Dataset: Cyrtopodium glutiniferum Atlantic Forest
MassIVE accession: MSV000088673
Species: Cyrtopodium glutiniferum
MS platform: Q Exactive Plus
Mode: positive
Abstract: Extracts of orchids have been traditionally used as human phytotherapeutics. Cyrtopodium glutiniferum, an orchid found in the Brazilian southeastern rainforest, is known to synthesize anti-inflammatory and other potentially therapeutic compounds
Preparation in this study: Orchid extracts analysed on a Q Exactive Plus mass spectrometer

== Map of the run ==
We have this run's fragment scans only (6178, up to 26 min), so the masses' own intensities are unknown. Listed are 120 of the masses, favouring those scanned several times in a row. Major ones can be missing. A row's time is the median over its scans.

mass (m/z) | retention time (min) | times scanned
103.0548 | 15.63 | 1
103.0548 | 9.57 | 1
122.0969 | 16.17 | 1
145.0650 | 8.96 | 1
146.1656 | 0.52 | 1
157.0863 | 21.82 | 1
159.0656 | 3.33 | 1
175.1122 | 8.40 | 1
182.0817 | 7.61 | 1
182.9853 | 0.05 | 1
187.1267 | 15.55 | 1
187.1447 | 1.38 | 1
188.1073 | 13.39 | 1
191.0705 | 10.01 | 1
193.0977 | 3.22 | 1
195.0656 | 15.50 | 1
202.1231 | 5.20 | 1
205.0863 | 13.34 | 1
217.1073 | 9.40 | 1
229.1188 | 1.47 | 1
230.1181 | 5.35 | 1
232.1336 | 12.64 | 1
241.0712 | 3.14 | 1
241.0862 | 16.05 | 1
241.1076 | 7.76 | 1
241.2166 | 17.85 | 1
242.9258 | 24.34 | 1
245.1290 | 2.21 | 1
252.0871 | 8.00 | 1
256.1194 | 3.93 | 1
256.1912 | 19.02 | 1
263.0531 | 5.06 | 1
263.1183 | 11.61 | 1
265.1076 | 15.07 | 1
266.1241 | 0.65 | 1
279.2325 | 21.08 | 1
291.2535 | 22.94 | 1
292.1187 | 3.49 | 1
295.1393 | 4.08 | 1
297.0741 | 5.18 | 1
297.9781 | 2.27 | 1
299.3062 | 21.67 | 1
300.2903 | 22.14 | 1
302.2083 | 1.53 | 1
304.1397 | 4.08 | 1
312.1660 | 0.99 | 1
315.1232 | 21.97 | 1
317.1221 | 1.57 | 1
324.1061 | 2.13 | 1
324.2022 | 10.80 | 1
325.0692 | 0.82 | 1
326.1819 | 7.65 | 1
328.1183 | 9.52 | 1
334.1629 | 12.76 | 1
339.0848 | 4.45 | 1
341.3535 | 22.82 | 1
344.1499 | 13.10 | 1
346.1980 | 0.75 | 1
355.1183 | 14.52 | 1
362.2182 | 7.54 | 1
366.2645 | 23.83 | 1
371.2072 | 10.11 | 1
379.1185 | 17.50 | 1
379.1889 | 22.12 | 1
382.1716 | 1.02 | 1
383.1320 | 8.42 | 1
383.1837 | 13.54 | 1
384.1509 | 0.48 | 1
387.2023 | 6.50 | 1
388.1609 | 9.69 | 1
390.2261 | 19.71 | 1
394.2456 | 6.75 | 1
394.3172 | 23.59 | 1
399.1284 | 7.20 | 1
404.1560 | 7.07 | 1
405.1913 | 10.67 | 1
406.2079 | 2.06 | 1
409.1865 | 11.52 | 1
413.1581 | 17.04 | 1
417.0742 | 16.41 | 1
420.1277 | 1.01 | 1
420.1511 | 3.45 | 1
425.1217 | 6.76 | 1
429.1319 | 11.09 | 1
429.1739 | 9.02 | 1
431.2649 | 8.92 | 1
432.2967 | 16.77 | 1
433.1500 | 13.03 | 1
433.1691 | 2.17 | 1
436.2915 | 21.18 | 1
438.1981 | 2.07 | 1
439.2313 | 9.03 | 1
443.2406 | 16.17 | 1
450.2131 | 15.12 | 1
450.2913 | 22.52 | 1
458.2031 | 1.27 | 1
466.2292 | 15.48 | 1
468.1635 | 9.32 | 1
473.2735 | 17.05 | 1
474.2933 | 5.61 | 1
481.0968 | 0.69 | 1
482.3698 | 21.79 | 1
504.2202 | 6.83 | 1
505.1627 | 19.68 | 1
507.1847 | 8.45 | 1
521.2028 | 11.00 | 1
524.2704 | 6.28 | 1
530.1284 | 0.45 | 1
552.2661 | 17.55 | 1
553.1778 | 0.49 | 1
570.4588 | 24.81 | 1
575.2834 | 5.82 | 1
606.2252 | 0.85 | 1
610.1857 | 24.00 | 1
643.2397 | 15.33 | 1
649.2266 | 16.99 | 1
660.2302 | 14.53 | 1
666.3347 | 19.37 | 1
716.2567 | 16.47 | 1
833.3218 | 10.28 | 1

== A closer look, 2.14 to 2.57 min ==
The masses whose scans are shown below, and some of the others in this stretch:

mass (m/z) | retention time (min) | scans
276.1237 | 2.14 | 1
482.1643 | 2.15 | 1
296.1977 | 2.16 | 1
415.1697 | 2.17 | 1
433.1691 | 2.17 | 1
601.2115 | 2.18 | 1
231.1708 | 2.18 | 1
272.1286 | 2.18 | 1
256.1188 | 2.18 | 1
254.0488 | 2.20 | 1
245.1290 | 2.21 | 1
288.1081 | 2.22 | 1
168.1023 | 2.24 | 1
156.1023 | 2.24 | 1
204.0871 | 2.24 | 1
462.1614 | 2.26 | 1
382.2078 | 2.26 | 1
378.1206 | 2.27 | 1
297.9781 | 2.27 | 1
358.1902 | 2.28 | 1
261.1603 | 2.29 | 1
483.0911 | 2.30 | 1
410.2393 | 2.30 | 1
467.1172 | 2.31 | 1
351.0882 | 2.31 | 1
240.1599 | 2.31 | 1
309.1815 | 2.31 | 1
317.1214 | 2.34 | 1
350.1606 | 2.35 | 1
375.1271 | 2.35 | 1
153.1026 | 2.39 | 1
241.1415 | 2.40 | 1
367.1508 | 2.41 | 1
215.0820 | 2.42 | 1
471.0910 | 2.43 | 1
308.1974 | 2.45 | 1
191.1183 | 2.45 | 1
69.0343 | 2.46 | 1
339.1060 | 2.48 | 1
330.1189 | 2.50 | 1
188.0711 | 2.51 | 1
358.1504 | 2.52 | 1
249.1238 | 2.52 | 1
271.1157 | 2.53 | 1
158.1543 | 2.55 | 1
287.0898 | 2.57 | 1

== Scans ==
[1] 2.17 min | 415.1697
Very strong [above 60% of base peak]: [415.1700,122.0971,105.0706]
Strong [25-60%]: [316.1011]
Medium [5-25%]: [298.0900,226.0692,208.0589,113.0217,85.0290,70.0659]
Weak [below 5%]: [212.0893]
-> Low-mass fragments fit 122.0971 C8H12N+, 105.0706 C8H9+, 85.0290 C4H5O2+, 70.0659 C4H8N+.

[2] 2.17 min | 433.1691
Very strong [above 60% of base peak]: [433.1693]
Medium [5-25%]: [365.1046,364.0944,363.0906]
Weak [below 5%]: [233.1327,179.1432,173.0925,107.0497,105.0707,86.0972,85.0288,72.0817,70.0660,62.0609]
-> Ion C17H30NaO11+, likely [M+Na]+ of C17H30O11; structure open. Another ion of the same compound would help confirm this. Estimated probability 0.80.
Assigned peaks: 433.1693: C17H30NaO11+ (precursor); 363.0906: C12H20NaO11+ (loss of C5H10); 179.1432: C12H19O+; 107.0497: C7H7O+; 105.0707: C8H9+; 85.0288: C4H5O2+

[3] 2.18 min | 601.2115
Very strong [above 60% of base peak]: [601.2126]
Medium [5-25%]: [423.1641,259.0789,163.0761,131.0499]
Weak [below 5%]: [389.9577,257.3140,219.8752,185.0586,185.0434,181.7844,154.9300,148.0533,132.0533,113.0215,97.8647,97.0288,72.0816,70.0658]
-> Low-mass fragments fit 97.0288 C5H5O2+, 72.0816 C4H10N+, 70.0658 C4H8N+. Often a marker: 70.0658 (proline immonium); isomers are possible.

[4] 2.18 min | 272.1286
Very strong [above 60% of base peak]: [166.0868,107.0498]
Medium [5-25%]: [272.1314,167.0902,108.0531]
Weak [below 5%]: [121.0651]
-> Ion C16H18NO3+, likely [M+H]+ of C16H17NO3; structure open. Estimated probability 0.97.
Assigned peaks: 272.1314: C16H18NO3+ (precursor); 166.0868: C9H12NO2+; 121.0651: C8H9O+; 107.0498: C7H7O+
Chance of each structure for C16H17NO3 [M+H]+: Oc1ccc(CN2CCc3cc(O)c(O)cc3C2)cc1 (in silico), p=0.09; 2-[(4-hydroxyphenyl)methylamino]-3-phenylpropanoic acid, O=C(O)C(Cc1ccccc1)NCc1ccc(O)cc1, p=0.04; not listed, p=0.87

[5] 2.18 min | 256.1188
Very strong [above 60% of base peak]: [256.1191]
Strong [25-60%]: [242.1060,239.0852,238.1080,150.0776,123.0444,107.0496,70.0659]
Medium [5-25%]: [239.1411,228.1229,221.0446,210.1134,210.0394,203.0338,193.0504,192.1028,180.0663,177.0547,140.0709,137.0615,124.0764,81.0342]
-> Ion formula probably C12H18NO5+. Estimated probability 0.87.
Assigned peaks: 256.1191: C12H18NO5+ (precursor); 238.1080: C12H16NO4+ (loss of H2O); 210.1134: C11H16NO3+ (loss of CH2O2); 193.0504: C10H9O4+; 192.1028: C11H14NO2+ (loss of CH2O2 + H2O); 180.0663: C9H10NO3+ (loss of C3H8O2); 177.0547: C10H9O3+; 150.0776: C5H12NO4+; 140.0709: C7H10NO2+; 124.0764: C7H10NO+; 123.0444: C7H7O2+; 107.0496: C7H7O+; 81.0342: C5H5O+; 70.0659: C4H8N+

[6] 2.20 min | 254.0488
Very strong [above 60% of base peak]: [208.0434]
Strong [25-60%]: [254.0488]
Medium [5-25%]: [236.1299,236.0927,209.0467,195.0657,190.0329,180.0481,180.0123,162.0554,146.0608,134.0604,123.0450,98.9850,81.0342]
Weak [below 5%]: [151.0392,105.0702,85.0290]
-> Ion C11H12NO4S+, likely [M+H]+ of C11H11NO4S; structure open. Estimated probability 0.78.
Assigned peaks: 254.0488: C11H12NO4S+ (precursor); 208.0434: C10H10NO2S+ (loss of CH2O2); 195.0657: C10H11O4+ (loss of CHNS); 190.0329: C10H8NOS+ (loss of CH2O2 + H2O); 180.0481: C9H10NOS+ (loss of C2H2O3); 180.0123: C8H6NO2S+ (loss of C3H6O2); 162.0554: C9H8NO2+ (loss of C2H4O2S); 151.0392: C8H7O3+; 146.0608: C9H8NO+; 134.0604: C8H8NO+; 123.0450: C7H7O2+; 105.0702: C8H9+; 85.0290: C4H5O2+; 81.0342: C5H5O+

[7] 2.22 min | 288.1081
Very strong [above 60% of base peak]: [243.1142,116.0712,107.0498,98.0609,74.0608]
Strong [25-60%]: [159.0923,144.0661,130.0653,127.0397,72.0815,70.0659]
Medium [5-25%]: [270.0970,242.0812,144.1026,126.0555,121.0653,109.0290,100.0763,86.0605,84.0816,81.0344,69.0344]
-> Ion formula probably C12H18NO7+. Another ion of the same compound would help confirm this. Estimated probability 0.64.
Assigned peaks: 144.1026: C7H14NO2+; 144.0661: C6H10NO3+; 130.0653: C9H8N+; 127.0397: C6H7O3+; 126.0555: C6H8NO2+; 121.0653: C8H9O+; 116.0712: C5H10NO2+; 109.0290: C6H5O2+; 107.0498: C7H7O+; 100.0763: C5H10NO+; 98.0609: C5H8NO+; 86.0605: C4H8NO+; 84.0816: C5H10N+; 81.0344: C5H5O+; 74.0608: C3H8NO+; 72.0815: C4H10N+; 70.0659: C4H8N+; 69.0344: C4H5O+

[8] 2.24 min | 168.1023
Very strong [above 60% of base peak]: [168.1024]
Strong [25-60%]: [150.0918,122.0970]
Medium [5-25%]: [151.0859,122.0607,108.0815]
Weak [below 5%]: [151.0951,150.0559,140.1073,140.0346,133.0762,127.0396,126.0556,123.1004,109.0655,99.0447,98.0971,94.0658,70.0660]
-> The ion is C9H14NO2+. Estimated probability 0.98.
Assigned peaks: 168.1024: C9H14NO2+ (precursor); 150.0918: C9H12NO+ (loss of H2O); 140.1073: C8H14NO+ (loss of CO); 126.0556: C6H8NO2+ (loss of C3H6); 122.0970: C8H12N+ (loss of CH2O2); 122.0607: C7H8NO+ (loss of C2H6O); 109.0655: C7H9O+ (loss of C2H5NO); 108.0815: C7H10N+ (loss of C2H4O2); 99.0447: C5H7O2+ (loss of C4H7N); 98.0971: C6H12N+ (loss of C3H2O2); 94.0658: C6H8N+ (loss of C3H6O2); 70.0660: C4H8N+ (loss of C5H6O2)

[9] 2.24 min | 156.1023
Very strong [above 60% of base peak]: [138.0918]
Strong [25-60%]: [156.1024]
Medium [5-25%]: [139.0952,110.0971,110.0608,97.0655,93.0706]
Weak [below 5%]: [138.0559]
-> Ion C8H14NO2+, likely [M+H]+ of C8H13NO2; structure open. Estimated probability 0.79.
Assigned peaks: 156.1024: C8H14NO2+ (precursor); 138.0918: C8H12NO+ (loss of H2O); 110.0971: C7H12N+ (loss of CH2O2); 110.0608: C6H8NO+ (loss of C2H6O); 97.0655: C6H9O+ (loss of C2H5NO); 93.0706: C7H9+ (loss of CH5NO2)

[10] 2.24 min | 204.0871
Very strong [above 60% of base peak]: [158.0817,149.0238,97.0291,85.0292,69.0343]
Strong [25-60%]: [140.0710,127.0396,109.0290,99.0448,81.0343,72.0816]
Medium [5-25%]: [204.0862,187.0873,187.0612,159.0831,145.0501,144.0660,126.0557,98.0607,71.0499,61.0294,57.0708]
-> The ion is C8H14NO5+. Estimated probability 0.99.
Assigned peaks: 204.0862: C8H14NO5+ (precursor); 187.0612: C8H11O5+ (loss of NH3); 158.0817: C7H12NO3+ (loss of CH2O2); 145.0501: C6H9O4+ (loss of C2H5NO); 144.0660: C6H10NO3+ (loss of C2H4O2); 140.0710: C7H10NO2+ (loss of CH2O2 + H2O); 127.0396: C6H7O3+ (loss of C2H7NO2); 126.0557: C6H8NO2+ (loss of C2H6O3); 109.0290: C6H5O2+; 99.0448: C5H7O2+; 98.0607: C5H8NO+; 97.0291: C5H5O2+; 85.0292: C4H5O2+; 81.0343: C5H5O+; 72.0816: C4H10N+; 71.0499: C4H7O+; 69.0343: C4H5O+; 61.0294: C2H5O2+; 57.0708: C4H9+

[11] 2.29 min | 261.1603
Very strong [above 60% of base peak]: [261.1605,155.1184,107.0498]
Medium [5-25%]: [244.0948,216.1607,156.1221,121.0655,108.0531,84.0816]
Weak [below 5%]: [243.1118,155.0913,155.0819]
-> The ion is C15H21N2O2+. Estimated probability 0.93.
Assigned peaks: 261.1605: C15H21N2O2+ (precursor); 155.1184: C8H15N2O+; 155.0819: C7H11N2O2+; 121.0655: C8H9O+; 107.0498: C7H7O+; 84.0816: C5H10N+

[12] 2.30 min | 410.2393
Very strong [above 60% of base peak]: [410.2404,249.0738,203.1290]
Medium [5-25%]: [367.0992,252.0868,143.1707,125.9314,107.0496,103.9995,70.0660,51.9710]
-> Low-mass fragments fit 107.0496 C7H7O+, 70.0660 C4H8N+. Often a marker: 70.0660 (proline immonium); isomers are possible.

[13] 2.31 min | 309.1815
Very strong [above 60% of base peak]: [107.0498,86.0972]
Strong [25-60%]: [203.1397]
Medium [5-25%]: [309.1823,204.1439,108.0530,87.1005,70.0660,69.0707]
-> Ion C16H25N2O4+, likely [M+H]+ of C16H24N2O4; structure open. Estimated probability 0.88. Likely class: Carboxylic acids and derivatives.
Assigned peaks: 309.1823: C16H25N2O4+ (precursor); 203.1397: C9H19N2O3+; 107.0498: C7H7O+; 86.0972: C5H12N+; 70.0660: C4H8N+; 69.0707: C5H9+

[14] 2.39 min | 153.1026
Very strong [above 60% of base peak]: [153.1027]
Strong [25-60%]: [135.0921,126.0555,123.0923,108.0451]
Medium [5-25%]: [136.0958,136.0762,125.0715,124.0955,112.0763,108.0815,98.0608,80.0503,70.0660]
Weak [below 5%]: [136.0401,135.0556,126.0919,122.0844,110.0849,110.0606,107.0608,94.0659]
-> The ion is C8H13N2O+. Estimated probability 0.94.
Assigned peaks: 153.1027: C8H13N2O+ (precursor); 136.0762: C8H10NO+ (loss of NH3); 135.0921: C8H11N2+ (loss of H2O); 126.0919: C7H12NO+ (loss of HCN); 125.0715: C6H9N2O+ (loss of C2H4); 123.0923: C7H11N2+ (loss of CH2O); 112.0763: C6H10NO+ (loss of C2H3N); 110.0606: C6H8NO+ (loss of C2H5N); 108.0815: C7H10N+ (loss of CH3NO); 108.0451: C6H6NO+ (loss of C2H7N); 107.0608: C6H7N2+ (loss of C2H6O); 98.0608: C5H8NO+ (loss of C3H5N); 94.0659: C6H8N+ (loss of C2H5NO); 80.0503: C5H6N+ (loss of C3H7NO); 70.0660: C4H8N+ (loss of C4H5NO)

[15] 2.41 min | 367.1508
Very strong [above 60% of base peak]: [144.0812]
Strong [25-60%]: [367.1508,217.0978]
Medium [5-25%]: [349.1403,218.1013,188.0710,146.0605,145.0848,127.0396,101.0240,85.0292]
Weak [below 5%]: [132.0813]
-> Ion C17H23N2O7+, likely [M+H]+ of C17H22N2O7; structure open. Estimated probability 0.99.
Assigned peaks: 367.1508: C17H23N2O7+ (precursor); 349.1403: C17H21N2O6+ (loss of H2O); 217.0978: C12H13N2O2+; 188.0710: C11H10NO2+; 146.0605: C9H8NO+; 144.0812: C10H10N+; 132.0813: C9H10N+; 127.0396: C6H7O3+; 101.0240: C4H5O3+; 85.0292: C4H5O2+

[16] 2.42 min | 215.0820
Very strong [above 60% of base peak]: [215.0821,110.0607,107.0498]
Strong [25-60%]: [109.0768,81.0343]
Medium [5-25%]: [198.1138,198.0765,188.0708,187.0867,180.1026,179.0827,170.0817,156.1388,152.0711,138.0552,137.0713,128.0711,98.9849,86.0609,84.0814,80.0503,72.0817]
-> The ion is C12H11N2O2+. Estimated probability 0.99.
Assigned peaks: 215.0821: C12H11N2O2+ (precursor); 188.0708: C11H10NO2+ (loss of HCN); 187.0867: C11H11N2O+ (loss of CO); 138.0552: C7H8NO2+ (loss of C5H3N); 110.0607: C6H8NO+; 107.0498: C7H7O+; 81.0343: C5H5O+; 80.0503: C5H6N+

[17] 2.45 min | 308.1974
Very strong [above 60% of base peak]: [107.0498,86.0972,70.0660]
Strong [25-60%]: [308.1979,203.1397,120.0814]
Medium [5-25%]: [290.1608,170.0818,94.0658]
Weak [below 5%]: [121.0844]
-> Ion formula probably C16H26N3O3+. Estimated probability 0.58.
Assigned peaks: 308.1979: C16H26N3O3+ (precursor); 203.1397: C9H19N2O3+; 170.0818: C8H12NO3+; 120.0814: C8H10N+; 107.0498: C7H7O+; 94.0658: C6H8N+; 86.0972: C5H12N+; 70.0660: C4H8N+

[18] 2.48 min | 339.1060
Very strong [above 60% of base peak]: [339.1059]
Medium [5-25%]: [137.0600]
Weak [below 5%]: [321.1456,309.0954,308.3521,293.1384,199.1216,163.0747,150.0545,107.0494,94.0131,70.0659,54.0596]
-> Losses from the precursor: CH2O to 309.0954, C6H8O6 to 163.0747. Low-mass fragments fit 107.0494 C7H7O+, 70.0659 C4H8N+. Often a marker: 70.0659 (proline immonium); isomers are possible.

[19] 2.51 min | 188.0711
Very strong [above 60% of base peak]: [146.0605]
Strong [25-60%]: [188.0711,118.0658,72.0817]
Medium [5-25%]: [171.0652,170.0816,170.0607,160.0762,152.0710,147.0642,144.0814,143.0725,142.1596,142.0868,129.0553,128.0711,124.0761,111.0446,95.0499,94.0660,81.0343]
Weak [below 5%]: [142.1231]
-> The ion is C11H10NO2+. Estimated probability 1.00.
Assigned peaks: 188.0711: C11H10NO2+ (precursor); 170.0607: C11H8NO+ (loss of H2O); 160.0762: C10H10NO+ (loss of CO); 146.0605: C9H8NO+ (loss of C2H2O); 144.0814: C10H10N+ (loss of CO2); 118.0658: C8H8N+ (loss of C3H2O2); 111.0446: C6H7O2+ (loss of C5H3N); 95.0499: C6H7O+ (loss of C5H3NO); 81.0343: C5H5O+

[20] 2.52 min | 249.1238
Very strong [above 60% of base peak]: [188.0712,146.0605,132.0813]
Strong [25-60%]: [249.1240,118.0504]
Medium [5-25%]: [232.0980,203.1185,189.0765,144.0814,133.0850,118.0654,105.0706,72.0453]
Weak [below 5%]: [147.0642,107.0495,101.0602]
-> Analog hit: a known compound | CC(NC(Cc1c[nH]c2ccccc12)C(=O)O)C(O)O | [M+H]+ | delta -30.0106 | -CH2O. That gives C13H16N2O3 ([M+H]+). The link is tentative.
Assigned peaks: 249.1240: C13H17N2O3+ (precursor); 203.1185: C12H15N2O+ (loss of CH2O2); 188.0712: C11H10NO2+ (loss of C2H7NO); 146.0605: C9H8NO+; 144.0814: C10H10N+; 132.0813: C9H10N+; 118.0654: C8H8N+; 118.0504: C4H8NO3+; 72.0453: C3H6NO+

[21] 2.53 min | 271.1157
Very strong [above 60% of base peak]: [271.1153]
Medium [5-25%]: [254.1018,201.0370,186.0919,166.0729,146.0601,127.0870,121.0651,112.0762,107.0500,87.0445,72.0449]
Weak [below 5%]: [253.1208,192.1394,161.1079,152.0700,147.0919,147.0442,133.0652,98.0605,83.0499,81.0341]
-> Ion formula probably C11H20NaO6+. Another ion of the same compound would help confirm this.

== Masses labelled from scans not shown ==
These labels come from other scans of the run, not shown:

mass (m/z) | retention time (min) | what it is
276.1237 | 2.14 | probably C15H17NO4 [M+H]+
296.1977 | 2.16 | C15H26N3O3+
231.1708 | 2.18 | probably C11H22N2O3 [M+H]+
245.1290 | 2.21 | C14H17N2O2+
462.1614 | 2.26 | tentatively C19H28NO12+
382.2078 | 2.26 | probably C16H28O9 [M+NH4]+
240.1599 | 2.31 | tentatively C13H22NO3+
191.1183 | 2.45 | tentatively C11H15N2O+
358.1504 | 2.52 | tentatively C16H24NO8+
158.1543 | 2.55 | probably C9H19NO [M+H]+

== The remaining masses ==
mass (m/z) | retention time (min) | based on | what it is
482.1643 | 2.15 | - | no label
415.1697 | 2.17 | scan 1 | no label
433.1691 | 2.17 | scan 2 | probably C17H30O11 [M+Na]+
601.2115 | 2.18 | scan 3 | no label
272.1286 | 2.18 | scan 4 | probably C16H17NO3 [M+H]+
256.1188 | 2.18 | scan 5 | tentatively C12H18NO5+
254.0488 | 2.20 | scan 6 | probably C11H11NO4S [M+H]+
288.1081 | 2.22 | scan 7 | tentatively C12H18NO7+
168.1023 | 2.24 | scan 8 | C9H14NO2+
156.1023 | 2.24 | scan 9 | probably C8H13NO2 [M+H]+
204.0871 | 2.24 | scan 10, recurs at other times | C8H14NO5+ (perhaps background, or a peak's tail)
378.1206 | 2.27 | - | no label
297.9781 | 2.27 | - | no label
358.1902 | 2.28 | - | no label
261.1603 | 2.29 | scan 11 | C15H21N2O2+
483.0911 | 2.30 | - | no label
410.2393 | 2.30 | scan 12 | no label
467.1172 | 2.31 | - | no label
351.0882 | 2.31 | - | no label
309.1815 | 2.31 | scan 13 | probably C16H24N2O4 [M+H]+
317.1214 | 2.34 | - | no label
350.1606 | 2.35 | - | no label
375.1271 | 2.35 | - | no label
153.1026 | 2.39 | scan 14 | C8H13N2O+
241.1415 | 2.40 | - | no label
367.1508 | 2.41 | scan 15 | probably C17H22N2O7 [M+H]+
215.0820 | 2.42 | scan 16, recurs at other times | C12H11N2O2+ (perhaps background, or a peak's tail)
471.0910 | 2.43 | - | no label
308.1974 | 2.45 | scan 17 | tentatively C16H26N3O3+
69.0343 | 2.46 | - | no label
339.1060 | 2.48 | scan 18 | no label
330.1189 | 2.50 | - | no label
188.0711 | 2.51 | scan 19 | C11H10NO2+
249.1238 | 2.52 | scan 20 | probably C13H16N2O3 [M+H]+
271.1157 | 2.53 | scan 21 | tentatively C11H20NaO6+
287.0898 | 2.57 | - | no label